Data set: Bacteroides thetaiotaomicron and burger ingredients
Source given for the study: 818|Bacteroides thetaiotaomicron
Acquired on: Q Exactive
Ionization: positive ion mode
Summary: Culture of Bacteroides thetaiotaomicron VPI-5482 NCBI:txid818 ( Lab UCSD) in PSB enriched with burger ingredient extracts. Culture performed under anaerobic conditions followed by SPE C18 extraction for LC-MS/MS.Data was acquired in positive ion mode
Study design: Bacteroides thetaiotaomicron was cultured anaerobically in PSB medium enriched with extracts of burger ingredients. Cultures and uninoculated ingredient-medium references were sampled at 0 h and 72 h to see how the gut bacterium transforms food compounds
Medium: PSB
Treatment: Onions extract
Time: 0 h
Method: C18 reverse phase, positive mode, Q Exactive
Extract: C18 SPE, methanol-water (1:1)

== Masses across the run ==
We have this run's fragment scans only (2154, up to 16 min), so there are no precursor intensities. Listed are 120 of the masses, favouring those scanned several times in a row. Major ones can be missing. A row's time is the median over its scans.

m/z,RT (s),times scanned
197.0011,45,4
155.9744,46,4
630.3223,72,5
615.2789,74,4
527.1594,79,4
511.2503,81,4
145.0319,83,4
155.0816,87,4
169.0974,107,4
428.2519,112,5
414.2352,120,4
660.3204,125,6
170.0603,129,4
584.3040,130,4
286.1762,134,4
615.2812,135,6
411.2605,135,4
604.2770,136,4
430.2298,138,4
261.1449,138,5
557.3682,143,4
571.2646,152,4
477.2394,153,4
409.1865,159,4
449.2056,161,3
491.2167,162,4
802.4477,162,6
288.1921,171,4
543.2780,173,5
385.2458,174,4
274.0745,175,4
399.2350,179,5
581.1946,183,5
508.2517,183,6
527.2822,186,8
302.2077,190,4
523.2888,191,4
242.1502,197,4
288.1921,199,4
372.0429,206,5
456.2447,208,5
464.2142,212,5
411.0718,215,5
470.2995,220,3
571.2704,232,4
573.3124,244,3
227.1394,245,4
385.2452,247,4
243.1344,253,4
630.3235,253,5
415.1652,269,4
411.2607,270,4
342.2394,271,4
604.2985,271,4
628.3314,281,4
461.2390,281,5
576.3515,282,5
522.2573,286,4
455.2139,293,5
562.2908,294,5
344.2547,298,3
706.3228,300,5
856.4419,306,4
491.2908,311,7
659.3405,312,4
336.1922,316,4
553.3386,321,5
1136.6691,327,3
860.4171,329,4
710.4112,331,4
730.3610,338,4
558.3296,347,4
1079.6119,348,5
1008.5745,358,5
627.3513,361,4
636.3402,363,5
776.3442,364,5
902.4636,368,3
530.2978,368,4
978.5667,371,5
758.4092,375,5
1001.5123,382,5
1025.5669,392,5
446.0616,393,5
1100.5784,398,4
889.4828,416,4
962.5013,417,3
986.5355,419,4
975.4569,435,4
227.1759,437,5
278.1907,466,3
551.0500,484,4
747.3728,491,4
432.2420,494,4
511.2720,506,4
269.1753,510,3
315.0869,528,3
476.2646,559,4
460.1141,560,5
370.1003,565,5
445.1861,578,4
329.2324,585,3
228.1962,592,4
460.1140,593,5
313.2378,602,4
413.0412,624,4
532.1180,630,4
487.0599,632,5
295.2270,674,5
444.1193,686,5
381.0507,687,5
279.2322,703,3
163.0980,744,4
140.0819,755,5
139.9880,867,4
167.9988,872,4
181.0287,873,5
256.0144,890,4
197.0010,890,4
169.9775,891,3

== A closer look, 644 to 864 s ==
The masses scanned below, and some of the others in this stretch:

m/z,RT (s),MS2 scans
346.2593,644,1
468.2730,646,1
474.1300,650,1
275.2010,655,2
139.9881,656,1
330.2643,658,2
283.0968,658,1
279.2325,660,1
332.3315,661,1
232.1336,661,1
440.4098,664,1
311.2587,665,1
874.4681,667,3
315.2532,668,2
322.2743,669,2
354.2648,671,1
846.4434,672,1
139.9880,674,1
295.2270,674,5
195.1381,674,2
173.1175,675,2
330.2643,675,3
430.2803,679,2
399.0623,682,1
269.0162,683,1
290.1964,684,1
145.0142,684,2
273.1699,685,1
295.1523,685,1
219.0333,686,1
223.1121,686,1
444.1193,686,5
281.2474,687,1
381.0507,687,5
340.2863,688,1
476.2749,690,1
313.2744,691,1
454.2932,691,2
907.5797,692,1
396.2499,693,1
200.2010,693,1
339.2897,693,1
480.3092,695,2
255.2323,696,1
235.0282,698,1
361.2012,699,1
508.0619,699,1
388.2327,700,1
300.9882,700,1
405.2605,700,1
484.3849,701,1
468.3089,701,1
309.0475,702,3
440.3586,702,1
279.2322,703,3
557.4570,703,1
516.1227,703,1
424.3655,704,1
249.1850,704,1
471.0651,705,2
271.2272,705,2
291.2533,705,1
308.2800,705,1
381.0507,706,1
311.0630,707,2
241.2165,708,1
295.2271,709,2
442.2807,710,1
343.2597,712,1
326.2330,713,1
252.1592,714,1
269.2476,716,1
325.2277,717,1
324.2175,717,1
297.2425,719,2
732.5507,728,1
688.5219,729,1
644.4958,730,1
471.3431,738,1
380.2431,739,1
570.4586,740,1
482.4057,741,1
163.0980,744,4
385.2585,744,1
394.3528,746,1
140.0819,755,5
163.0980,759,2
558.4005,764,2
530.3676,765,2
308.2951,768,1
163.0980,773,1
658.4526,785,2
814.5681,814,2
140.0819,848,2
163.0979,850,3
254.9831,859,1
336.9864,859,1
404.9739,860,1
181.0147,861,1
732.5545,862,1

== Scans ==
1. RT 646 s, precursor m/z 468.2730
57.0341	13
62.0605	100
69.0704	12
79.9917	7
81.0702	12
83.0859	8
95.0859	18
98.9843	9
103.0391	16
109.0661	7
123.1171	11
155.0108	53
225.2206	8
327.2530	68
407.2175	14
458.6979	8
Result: Probably PE 16:0, C21H42NO8P, as [M+H]+. Estimated probability 0.78.
Peak formulas, by exact mass: 57.0341 = C3H5O+; 62.0605 = C2H8NO+; 69.0704 = C5H9+; 81.0702 = C6H9+; 83.0859 = C6H11+; 95.0859 = C7H11+; 98.9843 = H4O4P+; 103.0391 = C4H7O3+; 123.1171 = C9H15+; 155.0108 = C3H8O5P+; 327.2530 = C19H35O4+

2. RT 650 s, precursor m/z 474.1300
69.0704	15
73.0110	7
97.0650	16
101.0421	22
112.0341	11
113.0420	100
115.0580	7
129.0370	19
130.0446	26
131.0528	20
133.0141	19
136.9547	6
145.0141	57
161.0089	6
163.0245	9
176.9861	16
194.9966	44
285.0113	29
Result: Fragments with one fitting formula: 97.0650 C6H9O+, 69.0704 C5H9+.

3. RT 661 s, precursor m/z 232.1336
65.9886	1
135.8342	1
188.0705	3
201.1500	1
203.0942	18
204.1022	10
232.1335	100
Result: Likely 7-Diethylamino-4-methylcoumarin, CCN(CC)c1ccc2c(C)cc(=O)oc2c1 (C14H17NO2, [M+H]+). Estimated probability 0.86.
Peak formulas, by exact mass: 188.0705 = C11H10NO2+; 203.0942 = C12H13NO2+•; 204.1022 = C12H14NO2+; 232.1335 = C14H18NO2+ precursor
Ranked candidates for C14H17NO2 [M+H]+: 7-Diethylamino-4-methylcoumarin, CCN(CC)c1ccc2c(C)cc(=O)oc2c1 86%; something else 14%

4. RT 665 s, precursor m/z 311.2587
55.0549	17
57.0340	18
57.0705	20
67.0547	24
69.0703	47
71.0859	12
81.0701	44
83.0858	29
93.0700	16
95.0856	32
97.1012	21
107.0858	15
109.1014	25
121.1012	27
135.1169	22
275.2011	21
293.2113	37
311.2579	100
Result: Tentatively the lipid MG 16:1 (C19H36O4, [M+H-H2O]+). Estimated probability 0.51.
Peak formulas, by exact mass: 55.0549 = C4H7+; 57.0340 = C3H5O+; 57.0705 = C4H9+; 67.0547 = C5H7+; 69.0703 = C5H9+; 71.0859 = C5H11+; 81.0701 = C6H9+; 83.0858 = C6H11+; 93.0700 = C7H9+; 95.0856 = C7H11+; 97.1012 = C7H13+; 107.0858 = C8H11+; 109.1014 = C8H13+; 121.1012 = C9H13+; 135.1169 = C10H15+; 311.2579 = C19H35O3+ precursor

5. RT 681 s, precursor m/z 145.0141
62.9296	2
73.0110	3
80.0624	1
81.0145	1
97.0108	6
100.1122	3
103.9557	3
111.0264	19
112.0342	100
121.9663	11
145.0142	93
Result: The ion is C6H9S2+. Estimated probability 0.91.
Peak formulas, by exact mass: 97.0108 = C5H5S+; 111.0264 = C6H7S+; 145.0142 = C6H9S2+ precursor
Ranked candidates for C6H8S2 [M+H]+: CC1=CSSC=C1C (in silico) 10%; 2,4-dimethylthiophene-3-thiol, Cc1csc(C)c1S 7%; 3,6-dimethyldithiine, CC1=CC=C(C)SS1 7%; 3,4-dimethyldithiine, CC1=C(C)SSC=C1 7%; something else 69%

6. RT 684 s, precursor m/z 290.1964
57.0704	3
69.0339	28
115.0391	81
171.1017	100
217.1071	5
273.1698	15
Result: The ion is C14H28NO5+. Estimated probability 1.00.
Peak formulas, by exact mass: 69.0339 = C4H5O+; 115.0391 = C5H7O3+; 171.1017 = C9H15O3+; 217.1071 = C10H17O5+; 273.1698 = C14H25O5+

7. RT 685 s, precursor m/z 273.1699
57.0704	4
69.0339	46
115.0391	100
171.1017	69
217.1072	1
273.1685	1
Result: [M+H]+ of C14H24O5; best candidate, uncertain: dibutyl oxolane-2,5-dicarboxylate, CCCCOC(=O)C1CCC(C(=O)OCCCC)O1. Estimated probability 0.55.
Peak formulas, by exact mass: 57.0704 = C4H9+; 69.0339 = C4H5O+; 115.0391 = C5H7O3+; 171.1017 = C9H15O3+; 273.1685 = C14H25O5+ precursor
Ranked candidates for C14H24O5 [M+H]+: dibutyl oxolane-2,5-dicarboxylate, CCCCOC(=O)C1CCC(C(=O)OCCCC)O1 55%; bis(2-methylpropyl) oxolane-2,5-dicarboxylate, CC(C)COC(=O)C1CCC(C(=O)OCC(C)C)O1 6%; something else 39%

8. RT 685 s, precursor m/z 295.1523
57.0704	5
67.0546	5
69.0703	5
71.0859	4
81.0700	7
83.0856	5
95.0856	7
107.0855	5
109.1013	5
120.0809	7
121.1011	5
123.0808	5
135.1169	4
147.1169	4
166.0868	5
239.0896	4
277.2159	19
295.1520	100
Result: Appears at about the same time as scan 7, and the two masses fit one molecule, C14H24O5, as [M+H]+ there and [M+Na]+ here. From this scan alone: Mass differences fit C4H8 to 239.0896. Fragments with one fitting formula: 147.1169 C11H15+, 135.1169 C10H15+, 123.0808 C8H11O+, 121.1011 C9H13+, 120.0809 C8H10N+, 109.1013 C8H13+, 107.0855 C8H11+, 95.0856 C7H11+, 83.0856 C6H11+, 81.0700 C6H9+, 71.0859 C5H11+, 69.0703 C5H9+, 67.0546 C5H7+, 57.0704 C4H9+. Often a marker: 120.0809 (phenylalanine immonium); isomers are possible.

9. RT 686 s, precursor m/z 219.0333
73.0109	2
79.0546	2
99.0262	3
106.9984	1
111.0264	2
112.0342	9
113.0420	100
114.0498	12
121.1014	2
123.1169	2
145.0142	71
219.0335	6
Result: The ion is C9H15S3+. Estimated probability 0.98.
Peak formulas, by exact mass: 113.0420 = C6H9S+; 145.0142 = C6H9S2+; 219.0335 = C9H15S3+ precursor
Ranked candidates for C9H14S3 [M+H]+: 2-[(prop-2-enyldisulfanyl)methyl]-3,4-dihydro-2H-thiopyran, C=CCSSCC1CCC=CS1 20%; 3-[(prop-2-enyldisulfanyl)methyl]-3,4-dihydro-2H-thiopyran, C=CCSSCC1CC=CSC1 4%; something else 76%

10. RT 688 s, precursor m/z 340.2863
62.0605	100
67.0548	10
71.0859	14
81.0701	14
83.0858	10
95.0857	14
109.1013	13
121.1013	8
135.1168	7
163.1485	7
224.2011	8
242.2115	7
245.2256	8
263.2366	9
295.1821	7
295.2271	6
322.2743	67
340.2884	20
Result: The ion is C20H38NO3+. Estimated probability 1.00.
Peak formulas, by exact mass: 62.0605 = C2H8NO+; 67.0548 = C5H7+; 71.0859 = C5H11+; 81.0701 = C6H9+; 83.0858 = C6H11+; 95.0857 = C7H11+; 109.1013 = C8H13+; 121.1013 = C9H13+; 135.1168 = C10H15+; 163.1485 = C12H19+; 224.2011 = C14H26NO+; 242.2115 = C14H28NO2+; 263.2366 = C18H31O+; 295.2271 = C18H31O3+; 322.2743 = C20H36NO2+; 340.2884 = C20H38NO3+ precursor

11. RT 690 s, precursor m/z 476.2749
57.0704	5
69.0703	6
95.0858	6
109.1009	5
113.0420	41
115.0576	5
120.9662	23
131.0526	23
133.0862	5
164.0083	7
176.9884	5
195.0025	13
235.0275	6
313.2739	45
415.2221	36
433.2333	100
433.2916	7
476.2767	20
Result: Tentatively the lipid LPE 16:0 (C21H44NO7P, [M+Na]+). Estimated probability 0.56.
Peak formulas, by exact mass: 57.0704 = C4H9+; 69.0703 = C5H9+; 95.0858 = C7H11+; 109.1009 = C8H13+; 133.0862 = C6H13O3+; 164.0083 = C2H8NNaO4P+; 195.0025 = C3H9NaO6P+; 313.2739 = C19H37O3+; 415.2221 = C19H37NaO6P+; 433.2333 = C19H39NaO7P+; 476.2767 = C21H44NNaO7P+ precursor

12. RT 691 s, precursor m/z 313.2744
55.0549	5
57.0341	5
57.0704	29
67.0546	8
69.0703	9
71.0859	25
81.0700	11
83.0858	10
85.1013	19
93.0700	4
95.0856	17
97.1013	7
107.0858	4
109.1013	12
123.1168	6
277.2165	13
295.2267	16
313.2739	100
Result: The ion is C19H37O3+. Estimated probability 1.00.
Peak formulas, by exact mass: 55.0549 = C4H7+; 57.0341 = C3H5O+; 57.0704 = C4H9+; 67.0546 = C5H7+; 69.0703 = C5H9+; 71.0859 = C5H11+; 81.0700 = C6H9+; 83.0858 = C6H11+; 85.1013 = C6H13+; 93.0700 = C7H9+; 95.0856 = C7H11+; 97.1013 = C7H13+; 107.0858 = C8H11+; 109.1013 = C8H13+; 123.1168 = C9H15+; 313.2739 = C19H37O3+ precursor

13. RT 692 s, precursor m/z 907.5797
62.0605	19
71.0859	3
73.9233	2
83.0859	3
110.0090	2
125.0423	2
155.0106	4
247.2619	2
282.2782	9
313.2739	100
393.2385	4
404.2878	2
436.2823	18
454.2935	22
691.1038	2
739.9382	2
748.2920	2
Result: Elutes with scan 11, and together they fit one molecule, C21H44NO7P, as [M+Na]+ there and [2M+H]+ here. That would make the ion C42H89N2O14P2+.
Peak formulas, by exact mass: 62.0605 = C2H8NO+; 155.0106 = C3H8O5P+; 313.2739 = C19H37O3+; 436.2823 = C21H43NO6P+; 454.2935 = C21H45NO7P+

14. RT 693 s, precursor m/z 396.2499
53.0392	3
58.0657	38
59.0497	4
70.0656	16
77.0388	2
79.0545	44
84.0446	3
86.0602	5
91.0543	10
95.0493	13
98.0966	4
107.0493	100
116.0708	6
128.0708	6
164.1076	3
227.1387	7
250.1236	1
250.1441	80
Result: Best formula C20H33N3O5 as [M+H]+; not identified further.
Peak formulas, by exact mass: 58.0657 = C3H8N+; 59.0497 = C3H7O+; 70.0656 = C4H8N+; 79.0545 = C6H7+; 86.0602 = C4H8NO+; 91.0543 = C7H7+; 95.0493 = C6H7O+; 107.0493 = C7H7O+; 116.0708 = C5H10NO2+; 128.0708 = C6H10NO2+; 227.1387 = C11H19N2O3+; 250.1441 = C14H20NO3+

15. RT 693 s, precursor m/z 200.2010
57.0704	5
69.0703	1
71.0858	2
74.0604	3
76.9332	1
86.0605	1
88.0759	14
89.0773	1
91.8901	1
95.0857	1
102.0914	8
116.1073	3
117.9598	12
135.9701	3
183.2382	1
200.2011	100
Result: C12H26NO+; most likely C12H25NO as [M+H]+. No structure assigned. Estimated probability 0.94. Likely class: Fatty Acyls.
Peak formulas, by exact mass: 57.0704 = C4H9+; 69.0703 = C5H9+; 71.0858 = C5H11+; 74.0604 = C3H8NO+; 86.0605 = C4H8NO+; 88.0759 = C4H10NO+; 95.0857 = C7H11+; 102.0914 = C5H12NO+; 116.1073 = C6H14NO+; 200.2011 = C12H26NO+ precursor
Ranked candidates for C12H25NO [M+H]+: Dodecanamide, CCCCCCCCCCCC(N)=O 38%; N,N-Dimethyldecanamide, CCCCCCCCCC(=O)N(C)C 6%; something else 56%

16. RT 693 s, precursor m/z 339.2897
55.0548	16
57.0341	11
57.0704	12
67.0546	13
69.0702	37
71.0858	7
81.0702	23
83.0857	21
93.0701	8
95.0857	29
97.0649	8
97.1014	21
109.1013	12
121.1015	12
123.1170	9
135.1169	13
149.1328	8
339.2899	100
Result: The ion is C21H39O3+. Estimated probability 1.00.
Peak formulas, by exact mass: 55.0548 = C4H7+; 57.0341 = C3H5O+; 57.0704 = C4H9+; 67.0546 = C5H7+; 69.0702 = C5H9+; 71.0858 = C5H11+; 81.0702 = C6H9+; 83.0857 = C6H11+; 93.0701 = C7H9+; 95.0857 = C7H11+; 97.0649 = C6H9O+; 97.1014 = C7H13+; 109.1013 = C8H13+; 121.1015 = C9H13+; 123.1170 = C9H15+; 135.1169 = C10H15+; 149.1328 = C11H17+; 339.2899 = C21H39O3+ precursor

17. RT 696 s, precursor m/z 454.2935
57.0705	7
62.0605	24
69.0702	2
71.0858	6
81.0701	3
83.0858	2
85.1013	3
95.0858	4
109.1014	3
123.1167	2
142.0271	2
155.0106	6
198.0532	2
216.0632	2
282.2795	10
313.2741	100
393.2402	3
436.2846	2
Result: Elutes with scan 11, and the two masses fit one molecule, C21H44NO7P, as [M+Na]+ there and [M+H]+ here. Level 3: LPE 16:0 | C21H44NO7P | [M+H]+.
Peak formulas, by exact mass: 57.0705 = C4H9+; 62.0605 = C2H8NO+; 71.0858 = C5H11+; 95.0858 = C7H11+; 155.0106 = C3H8O5P+; 282.2795 = C18H36NO+; 313.2741 = C19H37O3+

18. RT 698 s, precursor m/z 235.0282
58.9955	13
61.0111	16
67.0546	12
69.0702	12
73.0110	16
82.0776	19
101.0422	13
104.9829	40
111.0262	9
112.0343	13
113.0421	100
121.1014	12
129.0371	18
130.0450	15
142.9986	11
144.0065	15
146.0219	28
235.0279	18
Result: The ion is C9H15OS3+. Estimated probability 0.94.
Peak formulas, by exact mass: 58.9955 = C2H3S+; 61.0111 = C2H5S+; 67.0546 = C5H7+; 69.0702 = C5H9+; 73.0110 = C3H5S+; 101.0422 = C5H9S+; 104.9829 = C3H5S2+; 111.0262 = C6H7S+; 113.0421 = C6H9S+; 121.1014 = C9H13+; 129.0371 = C6H9OS+; 142.9986 = C6H7S2+; 235.0279 = C9H15OS3+ precursor

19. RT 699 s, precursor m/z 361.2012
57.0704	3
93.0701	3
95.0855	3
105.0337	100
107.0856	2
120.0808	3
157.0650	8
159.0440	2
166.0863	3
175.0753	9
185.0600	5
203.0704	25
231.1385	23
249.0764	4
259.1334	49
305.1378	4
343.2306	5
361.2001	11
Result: The ion is C21H29O5+. Estimated probability 0.99.
Peak formulas, by exact mass: 105.0337 = C7H5O+; 157.0650 = C11H9O+; 175.0753 = C11H11O2+; 185.0600 = C12H9O2+; 203.0704 = C12H11O3+; 231.1385 = C15H19O2+; 249.0764 = C13H13O5+; 259.1334 = C16H19O3+; 305.1378 = C17H21O5+; 361.2001 = C21H29O5+ precursor

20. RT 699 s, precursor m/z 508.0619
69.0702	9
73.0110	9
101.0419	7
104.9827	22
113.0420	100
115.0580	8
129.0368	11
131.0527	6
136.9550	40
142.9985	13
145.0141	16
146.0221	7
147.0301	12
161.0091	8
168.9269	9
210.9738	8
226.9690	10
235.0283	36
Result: Fragments with one fitting formula: 69.0702 C5H9+.

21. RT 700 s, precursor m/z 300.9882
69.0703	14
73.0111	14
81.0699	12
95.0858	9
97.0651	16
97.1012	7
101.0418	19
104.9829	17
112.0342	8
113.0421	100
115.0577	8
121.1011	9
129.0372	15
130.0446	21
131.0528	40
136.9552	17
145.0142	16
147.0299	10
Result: Fragments with one fitting formula: 97.1012 C7H13+, 97.0651 C6H9O+, 95.0858 C7H11+, 81.0699 C6H9+, 69.0703 C5H9+.

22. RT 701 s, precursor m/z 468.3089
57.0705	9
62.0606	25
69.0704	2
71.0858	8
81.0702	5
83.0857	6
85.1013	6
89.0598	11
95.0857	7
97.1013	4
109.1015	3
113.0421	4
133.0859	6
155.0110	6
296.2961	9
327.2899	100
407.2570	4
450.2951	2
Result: lysophosphatidylethanolamine; LPE 17:0; C22H46NO7P; [M+H]+.
Peak formulas, by exact mass: 57.0705 = C4H9+; 62.0606 = C2H8NO+; 71.0858 = C5H11+; 81.0702 = C6H9+; 83.0857 = C6H11+; 85.1013 = C6H13+; 89.0598 = C4H9O2+; 95.0857 = C7H11+; 133.0859 = C6H13O3+; 155.0110 = C3H8O5P+; 296.2961 = C19H38NO+; 327.2899 = C20H39O3+

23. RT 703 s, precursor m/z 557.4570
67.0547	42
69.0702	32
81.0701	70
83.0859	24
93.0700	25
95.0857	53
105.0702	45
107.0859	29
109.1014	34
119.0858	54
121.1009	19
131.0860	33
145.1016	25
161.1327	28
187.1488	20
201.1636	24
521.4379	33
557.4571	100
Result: The ion is C36H61O4+. Estimated probability 1.00. Likely class: Fatty Acyls.
Peak formulas, by exact mass: 67.0547 = C5H7+; 69.0702 = C5H9+; 81.0701 = C6H9+; 83.0859 = C6H11+; 93.0700 = C7H9+; 95.0857 = C7H11+; 105.0702 = C8H9+; 107.0859 = C8H11+; 109.1014 = C8H13+; 119.0858 = C9H11+; 121.1009 = C9H13+; 131.0860 = C10H11+; 145.1016 = C11H13+; 161.1327 = C12H17+; 187.1488 = C14H19+; 201.1636 = C15H21+; 557.4571 = C36H61O4+ precursor

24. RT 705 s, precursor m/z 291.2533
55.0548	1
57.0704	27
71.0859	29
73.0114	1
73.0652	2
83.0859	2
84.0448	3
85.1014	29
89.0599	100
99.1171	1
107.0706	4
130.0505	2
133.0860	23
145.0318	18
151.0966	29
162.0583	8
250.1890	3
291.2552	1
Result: Tentatively 2-[2-(2-decoxyethoxy)ethoxy]ethanol, CCCCCCCCCCOCCOCCOCCO or a related isomer (C16H34O4, [M+H]+). Estimated probability 0.53.
Peak formulas, by exact mass: 57.0704 = C4H9+; 71.0859 = C5H11+; 85.1014 = C6H13+; 107.0706 = C4H11O3+; 151.0966 = C6H15O4+; 291.2552 = C16H35O4+ precursor

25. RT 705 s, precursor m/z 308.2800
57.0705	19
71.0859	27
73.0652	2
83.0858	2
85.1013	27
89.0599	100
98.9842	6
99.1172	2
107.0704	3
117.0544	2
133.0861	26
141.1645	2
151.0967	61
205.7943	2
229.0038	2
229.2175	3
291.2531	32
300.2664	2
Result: Elutes with scan 24, and the two masses fit one molecule, C16H34O4, as [M+H]+ there and [M+NH4]+ here. The ion is then C16H38NO4+.
Peak formulas, by exact mass: 57.0705 = C4H9+; 71.0859 = C5H11+; 85.1013 = C6H13+; 151.0967 = C6H15O4+; 291.2531 = C16H35O4+
Ranked candidates for C16H34O4 [M+NH4]+: 2-[2-(2-decoxyethoxy)ethoxy]ethanol, CCCCCCCCCCOCCOCCOCCO 49%; 2-[2-[2-(8-methylnonoxy)ethoxy]ethoxy]ethanol, CC(C)CCCCCCCOCCOCCOCCO 14%; 2-[2-[2-(3-methylnonoxy)ethoxy]ethoxy]ethanol, CCCCCCC(C)CCOCCOCCOCCO 6%; 2-[2-[2-(7-methylnonoxy)ethoxy]ethoxy]ethanol, CCC(C)CCCCCCOCCOCCOCCO 4%; something else 27%

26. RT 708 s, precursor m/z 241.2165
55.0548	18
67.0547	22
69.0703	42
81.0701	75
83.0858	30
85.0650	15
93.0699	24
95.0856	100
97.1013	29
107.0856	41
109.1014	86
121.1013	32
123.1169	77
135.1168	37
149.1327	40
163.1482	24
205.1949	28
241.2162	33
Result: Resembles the [M+H]+ spectrum of FA 18:1 (m/z 283.2632); the precursor differs by -C3H6. (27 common, 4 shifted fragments) Likely C15H28O2, observed as [M+H]+. Probably C3H6 fewer (shorter chain); the site is not known. The formula is firmer than the structure.
Peak formulas, by exact mass: 55.0548 = C4H7+; 67.0547 = C5H7+; 69.0703 = C5H9+; 81.0701 = C6H9+; 83.0858 = C6H11+; 85.0650 = C5H9O+; 93.0699 = C7H9+; 95.0856 = C7H11+; 97.1013 = C7H13+; 107.0856 = C8H11+; 109.1014 = C8H13+; 121.1013 = C9H13+; 123.1169 = C9H15+; 163.1482 = C12H19+; 205.1949 = C15H25+; 241.2162 = C15H29O2+ precursor

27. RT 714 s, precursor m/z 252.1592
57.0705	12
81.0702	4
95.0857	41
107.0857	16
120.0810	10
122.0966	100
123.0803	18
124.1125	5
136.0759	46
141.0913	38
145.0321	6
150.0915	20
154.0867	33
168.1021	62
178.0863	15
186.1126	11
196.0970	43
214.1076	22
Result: The ion is C14H22NO3+. Estimated probability 0.99.
Peak formulas, by exact mass: 57.0705 = C4H9+; 81.0702 = C6H9+; 95.0857 = C7H11+; 107.0857 = C8H11+; 120.0810 = C8H10N+; 122.0966 = C8H12N+; 123.0803 = C8H11O+; 124.1125 = C8H14N+; 136.0759 = C8H10NO+; 141.0913 = C8H13O2+; 150.0915 = C9H12NO+; 154.0867 = C8H12NO2+; 168.1021 = C9H14NO2+; 178.0863 = C10H12NO2+; 186.1126 = C9H16NO3+; 196.0970 = C10H14NO3+

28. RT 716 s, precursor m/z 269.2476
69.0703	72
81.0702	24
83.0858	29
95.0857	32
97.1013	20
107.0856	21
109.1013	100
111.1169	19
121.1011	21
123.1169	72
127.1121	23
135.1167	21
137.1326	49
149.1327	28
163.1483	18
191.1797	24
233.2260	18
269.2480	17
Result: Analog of FA 16:1; mass difference +14.0157, +CH2. 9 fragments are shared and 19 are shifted. Formula C17H32O2, [M+H]+. Suggests one more CH2 (methylated form or homolog). The formula is firmer than the structure.
Peak formulas, by exact mass: 69.0703 = C5H9+; 81.0702 = C6H9+; 83.0858 = C6H11+; 95.0857 = C7H11+; 97.1013 = C7H13+; 107.0856 = C8H11+; 109.1013 = C8H13+; 111.1169 = C8H15+; 121.1011 = C9H13+; 123.1169 = C9H15+; 127.1121 = C8H15O+; 135.1167 = C10H15+; 137.1326 = C10H17+; 191.1797 = C14H23+; 269.2480 = C17H33O2+ precursor

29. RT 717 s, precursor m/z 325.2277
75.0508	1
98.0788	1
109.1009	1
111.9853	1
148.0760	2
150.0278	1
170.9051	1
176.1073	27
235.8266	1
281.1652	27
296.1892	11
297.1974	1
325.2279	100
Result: The ion is C21H29N2O+. Estimated probability 1.00.
Peak formulas, by exact mass: 148.0760 = C9H10NO+; 176.1073 = C11H14NO+; 281.1652 = C18H21N2O+; 296.1892 = C19H24N2O+•; 325.2279 = C21H29N2O+ precursor

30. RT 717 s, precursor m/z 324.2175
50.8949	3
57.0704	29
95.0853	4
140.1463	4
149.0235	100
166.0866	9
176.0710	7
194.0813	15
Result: The ion is C18H30NO4+. Estimated probability 0.98.
Peak formulas, by exact mass: 57.0704 = C4H9+; 149.0235 = C8H5O3+; 166.0866 = C9H12NO2+; 176.0710 = C10H10NO2+; 194.0813 = C10H12NO3+
Ranked candidates for C18H29NO4 [M+H]+: CC1=C(C(=O)OCC(C)C)C(C)C(C(=O)OCC(C)C)=C(C)N1 (in silico) 13%; CC1=C(C(=O)OC(C)(C)C)C(C)C(C(=O)OC(C)(C)C)=C(C)N1 11%; ditert-butyl (E,4S)-4-butyl-4-cyanopent-2-enedioate, CCCCC(C#N)(C=CC(=O)OC(C)(C)C)C(=O)OC(C)(C)C 4%; something else 72%

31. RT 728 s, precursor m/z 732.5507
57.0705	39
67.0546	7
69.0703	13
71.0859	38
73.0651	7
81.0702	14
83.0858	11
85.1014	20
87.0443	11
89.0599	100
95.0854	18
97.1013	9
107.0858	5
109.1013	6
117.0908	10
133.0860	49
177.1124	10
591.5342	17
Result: Tentatively CCCCCCCCCCCCOCCOCCOCCOCCOCCOCCOCCOCCOCCOCCOCCOCCO or a related isomer (C36H74O13, [M+NH4]+). Estimated probability 0.52. Likely class: Organooxygen compounds.
Peak formulas, by exact mass: 57.0705 = C4H9+; 67.0546 = C5H7+; 69.0703 = C5H9+; 71.0859 = C5H11+; 73.0651 = C4H9O+; 81.0702 = C6H9+; 83.0858 = C6H11+; 85.1014 = C6H13+; 87.0443 = C4H7O2+; 89.0599 = C4H9O2+; 95.0854 = C7H11+; 97.1013 = C7H13+; 107.0858 = C8H11+; 109.1013 = C8H13+; 117.0908 = C6H13O2+; 133.0860 = C6H13O3+; 177.1124 = C8H17O4+
Ranked candidates for C36H74O13 [M+NH4]+: CCCCCCCCCCCCOCCOCCOCCOCCOCCOCCOCCOCCOCCOCCOCCOCCO 45%; something else 55%

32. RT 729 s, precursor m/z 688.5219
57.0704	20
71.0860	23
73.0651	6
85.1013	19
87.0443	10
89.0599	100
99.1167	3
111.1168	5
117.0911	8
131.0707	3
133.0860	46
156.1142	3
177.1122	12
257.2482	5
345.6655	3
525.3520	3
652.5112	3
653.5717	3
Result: Tentatively CCCCCCCCCCCCOCCOCCOCCOCCOCCOCCOCCOCCOCCOCCOCCO or a related isomer (C34H70O12, [M+NH4]+). Estimated probability 0.57. Likely class: Organooxygen compounds.
Peak formulas, by exact mass: 57.0704 = C4H9+; 71.0860 = C5H11+; 73.0651 = C4H9O+; 85.1013 = C6H13+; 87.0443 = C4H7O2+; 89.0599 = C4H9O2+; 111.1168 = C8H15+; 117.0911 = C6H13O2+; 133.0860 = C6H13O3+; 177.1122 = C8H17O4+; 257.2482 = C16H33O2+

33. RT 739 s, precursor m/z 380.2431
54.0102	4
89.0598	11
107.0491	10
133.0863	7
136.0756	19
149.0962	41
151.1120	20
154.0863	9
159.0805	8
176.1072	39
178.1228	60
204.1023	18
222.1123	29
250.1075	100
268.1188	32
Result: The ion is C21H34NO5+. Estimated probability 0.91.
Peak formulas, by exact mass: 107.0491 = C7H7O+; 136.0756 = C8H10NO+; 149.0962 = C10H13O+; 151.1120 = C10H15O+; 154.0863 = C8H12NO2+; 159.0805 = C11H11O+; 176.1072 = C11H14NO+; 178.1228 = C11H16NO+; 204.1023 = C12H14NO2+; 222.1123 = C12H16NO3+; 250.1075 = C13H16NO4+; 268.1188 = C13H18NO5+

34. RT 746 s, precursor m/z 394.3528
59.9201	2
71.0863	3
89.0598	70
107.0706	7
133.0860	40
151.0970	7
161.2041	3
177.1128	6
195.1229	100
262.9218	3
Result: C21H48NO5+; most likely C21H44O5 as [M+NH4]+. No structure assigned. Estimated probability 0.98. Likely class: Organooxygen compounds.
Peak formulas, by exact mass: 107.0706 = C4H11O3+; 151.0970 = C6H15O4+; 195.1229 = C8H19O5+
Ranked candidates for C21H44O5 [M+NH4]+: 2-[2-[2-(2-tridecoxyethoxy)ethoxy]ethoxy]ethanol, CCCCCCCCCCCCCOCCOCCOCCOCCO 13%; 2-[2-[2-(2-tridecan-7-yloxyethoxy)ethoxy]ethoxy]ethanol, CCCCCCC(CCCCCC)OCCOCCOCCOCCO 6%; CCCCCCCCCCCC(C)OCCOCCOCCOCCO (in silico) 4%; something else 77%

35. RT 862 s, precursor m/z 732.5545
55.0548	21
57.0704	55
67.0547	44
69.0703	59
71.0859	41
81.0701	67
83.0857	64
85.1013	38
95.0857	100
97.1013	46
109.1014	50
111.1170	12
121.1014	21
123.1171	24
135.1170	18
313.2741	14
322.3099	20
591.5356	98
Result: Fragments are those of a phosphatidylethanolamine. Mass fits PE 35:1, C40H78NO8P, as [M+H]+.
Peak formulas, by exact mass: 55.0548 = C4H7+; 57.0704 = C4H9+; 67.0547 = C5H7+; 69.0703 = C5H9+; 71.0859 = C5H11+; 81.0701 = C6H9+; 83.0857 = C6H11+; 85.1013 = C6H13+; 95.0857 = C7H11+; 97.1013 = C7H13+; 109.1014 = C8H13+; 111.1170 = C8H15+; 121.1014 = C9H13+; 123.1171 = C9H15+; 135.1170 = C10H15+; 313.2741 = C19H37O3+; 322.3099 = C21H40NO+; 591.5356 = C38H71O4+

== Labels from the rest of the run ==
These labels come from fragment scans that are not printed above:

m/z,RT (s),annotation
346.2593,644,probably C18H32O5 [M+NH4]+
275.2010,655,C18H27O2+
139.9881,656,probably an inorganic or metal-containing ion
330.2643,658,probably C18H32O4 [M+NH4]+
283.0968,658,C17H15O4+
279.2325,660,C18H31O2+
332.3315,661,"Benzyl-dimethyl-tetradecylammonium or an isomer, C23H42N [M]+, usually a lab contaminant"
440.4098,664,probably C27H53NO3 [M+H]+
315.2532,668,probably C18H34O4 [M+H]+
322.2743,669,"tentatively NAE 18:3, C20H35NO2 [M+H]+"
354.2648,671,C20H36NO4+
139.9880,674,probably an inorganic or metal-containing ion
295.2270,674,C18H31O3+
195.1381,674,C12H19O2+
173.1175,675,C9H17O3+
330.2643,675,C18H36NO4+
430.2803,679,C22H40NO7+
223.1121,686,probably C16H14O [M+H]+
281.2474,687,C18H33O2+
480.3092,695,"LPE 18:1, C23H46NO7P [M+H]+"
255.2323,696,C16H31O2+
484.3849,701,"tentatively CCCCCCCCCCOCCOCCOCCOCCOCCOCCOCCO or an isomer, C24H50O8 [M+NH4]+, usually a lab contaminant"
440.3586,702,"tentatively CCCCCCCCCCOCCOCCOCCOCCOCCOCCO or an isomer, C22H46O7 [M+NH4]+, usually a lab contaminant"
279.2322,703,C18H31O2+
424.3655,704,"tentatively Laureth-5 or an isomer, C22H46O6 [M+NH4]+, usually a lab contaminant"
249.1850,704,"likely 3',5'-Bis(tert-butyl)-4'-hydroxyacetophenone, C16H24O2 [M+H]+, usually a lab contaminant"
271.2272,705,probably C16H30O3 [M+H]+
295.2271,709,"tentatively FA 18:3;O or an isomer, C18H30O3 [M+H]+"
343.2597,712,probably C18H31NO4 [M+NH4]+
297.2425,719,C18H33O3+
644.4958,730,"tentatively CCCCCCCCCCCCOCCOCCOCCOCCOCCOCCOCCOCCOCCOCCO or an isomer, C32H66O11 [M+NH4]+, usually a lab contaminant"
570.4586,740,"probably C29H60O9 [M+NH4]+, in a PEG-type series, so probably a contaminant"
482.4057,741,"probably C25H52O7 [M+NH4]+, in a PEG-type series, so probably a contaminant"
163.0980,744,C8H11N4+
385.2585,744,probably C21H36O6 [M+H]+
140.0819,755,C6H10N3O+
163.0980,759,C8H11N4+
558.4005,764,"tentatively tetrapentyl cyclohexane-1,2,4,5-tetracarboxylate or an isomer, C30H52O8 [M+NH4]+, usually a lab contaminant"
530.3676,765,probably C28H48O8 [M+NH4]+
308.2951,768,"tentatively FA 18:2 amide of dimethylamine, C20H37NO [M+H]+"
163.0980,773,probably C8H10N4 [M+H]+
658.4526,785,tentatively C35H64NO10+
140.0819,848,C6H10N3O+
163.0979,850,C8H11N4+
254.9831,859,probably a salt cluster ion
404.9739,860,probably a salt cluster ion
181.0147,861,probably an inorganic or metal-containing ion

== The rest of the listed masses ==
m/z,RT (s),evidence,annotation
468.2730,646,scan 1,"likely PE 16:0, C21H42NO8P [M+H]+"
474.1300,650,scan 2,no label
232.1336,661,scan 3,"likely 7-Diethylamino-4-methylcoumarin, C14H17NO2 [M+H]+, usually a lab contaminant"
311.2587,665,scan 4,"tentatively MG 16:1, C19H36O4 [M+H-H2O]+"
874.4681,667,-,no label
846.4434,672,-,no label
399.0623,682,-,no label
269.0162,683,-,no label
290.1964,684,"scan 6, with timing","probably [M+NH4]+ of the molecule that gives 273.1699 (tentatively dibutyl oxolane-2,5-dicarboxylate)"
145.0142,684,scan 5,C6H9S2+
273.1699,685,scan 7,"tentatively dibutyl oxolane-2,5-dicarboxylate, C14H24O5 [M+H]+"
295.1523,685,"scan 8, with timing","probably [M+Na]+ of the molecule that gives 273.1699 (tentatively dibutyl oxolane-2,5-dicarboxylate)"
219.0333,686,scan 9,C9H15S3+
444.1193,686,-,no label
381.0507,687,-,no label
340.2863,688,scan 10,C20H38NO3+
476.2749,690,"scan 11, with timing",probably [M+Na]+ of the molecule that gives 454.2932 (LPE 16:0)
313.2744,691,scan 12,C19H37O3+
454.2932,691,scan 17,"LPE 16:0, C21H44NO7P [M+H]+"
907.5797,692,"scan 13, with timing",probably [2M+H]+ of the molecule that gives 454.2932 (LPE 16:0)
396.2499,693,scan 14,probably C20H33N3O5 [M+H]+
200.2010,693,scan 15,probably C12H25NO [M+H]+
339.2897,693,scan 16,C21H39O3+
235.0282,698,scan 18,C9H15OS3+
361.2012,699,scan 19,C21H29O5+
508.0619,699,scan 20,no label
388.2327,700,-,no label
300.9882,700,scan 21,no label
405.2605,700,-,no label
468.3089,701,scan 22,"LPE 17:0, C22H46NO7P [M+H]+"
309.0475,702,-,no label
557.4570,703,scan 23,C36H61O4+
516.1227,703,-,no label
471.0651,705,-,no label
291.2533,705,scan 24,"tentatively 2-[2-(2-decoxyethoxy)ethoxy]ethanol or an isomer, C16H34O4 [M+H]+, usually a lab contaminant"
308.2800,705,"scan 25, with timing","probably [M+NH4]+ of the molecule that gives 291.2533 (tentatively 2-[2-(2-decoxyethoxy)ethoxy]ethanol or an isomer), usually a lab contaminant"
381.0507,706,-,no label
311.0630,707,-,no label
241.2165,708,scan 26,probably C15H28O2 [M+H]+
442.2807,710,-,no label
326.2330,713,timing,probably [M+H]+ of the molecule that gives 343.2597 (C18H31NO4)
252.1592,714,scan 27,C14H22NO3+
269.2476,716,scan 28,probably C17H32O2 [M+H]+
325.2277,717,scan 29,C21H29N2O+
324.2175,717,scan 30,C18H30NO4+
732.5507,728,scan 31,"tentatively CCCCCCCCCCCCOCCOCCOCCOCCOCCOCCOCCOCCOCCOCCOCCOCCO or an isomer, C36H74O13 [M+NH4]+, usually a lab contaminant"
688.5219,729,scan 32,"tentatively CCCCCCCCCCCCOCCOCCOCCOCCOCCOCCOCCOCCOCCOCCOCCO or an isomer, C34H70O12 [M+NH4]+, usually a lab contaminant"
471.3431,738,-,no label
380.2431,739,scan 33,C21H34NO5+
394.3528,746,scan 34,"probably C21H44O5 [M+NH4]+, in a PEG-type series, so probably a contaminant"
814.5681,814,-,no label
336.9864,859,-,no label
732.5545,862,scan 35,"PE 35:1, C40H78NO8P [M+H]+"

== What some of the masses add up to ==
- At 685 s, 3 masses probably come from one molecule, tentatively dibutyl oxolane-2,5-dicarboxylate (C14H24O5): 273.1699 [M+H]+, 295.1523 [M+Na]+ and 290.1964 [M+NH4]+.
- At 691 s, 3 masses probably come from one molecule, LPE 16:0 (C21H44NO7P): 454.2932 [M+H]+, 476.2749 [M+Na]+ and 907.5797 [2M+H]+.
- At 705 s, 2 masses probably come from one molecule, tentatively 2-[2-(2-decoxyethoxy)ethoxy]ethanol or an isomer (C16H34O4), usually a lab contaminant: 291.2533 [M+H]+ and 308.2800 [M+NH4]+.
- At 712 s, 2 masses probably come from one molecule, C18H31NO4: 343.2597 [M+NH4]+ and 326.2330 [M+H]+.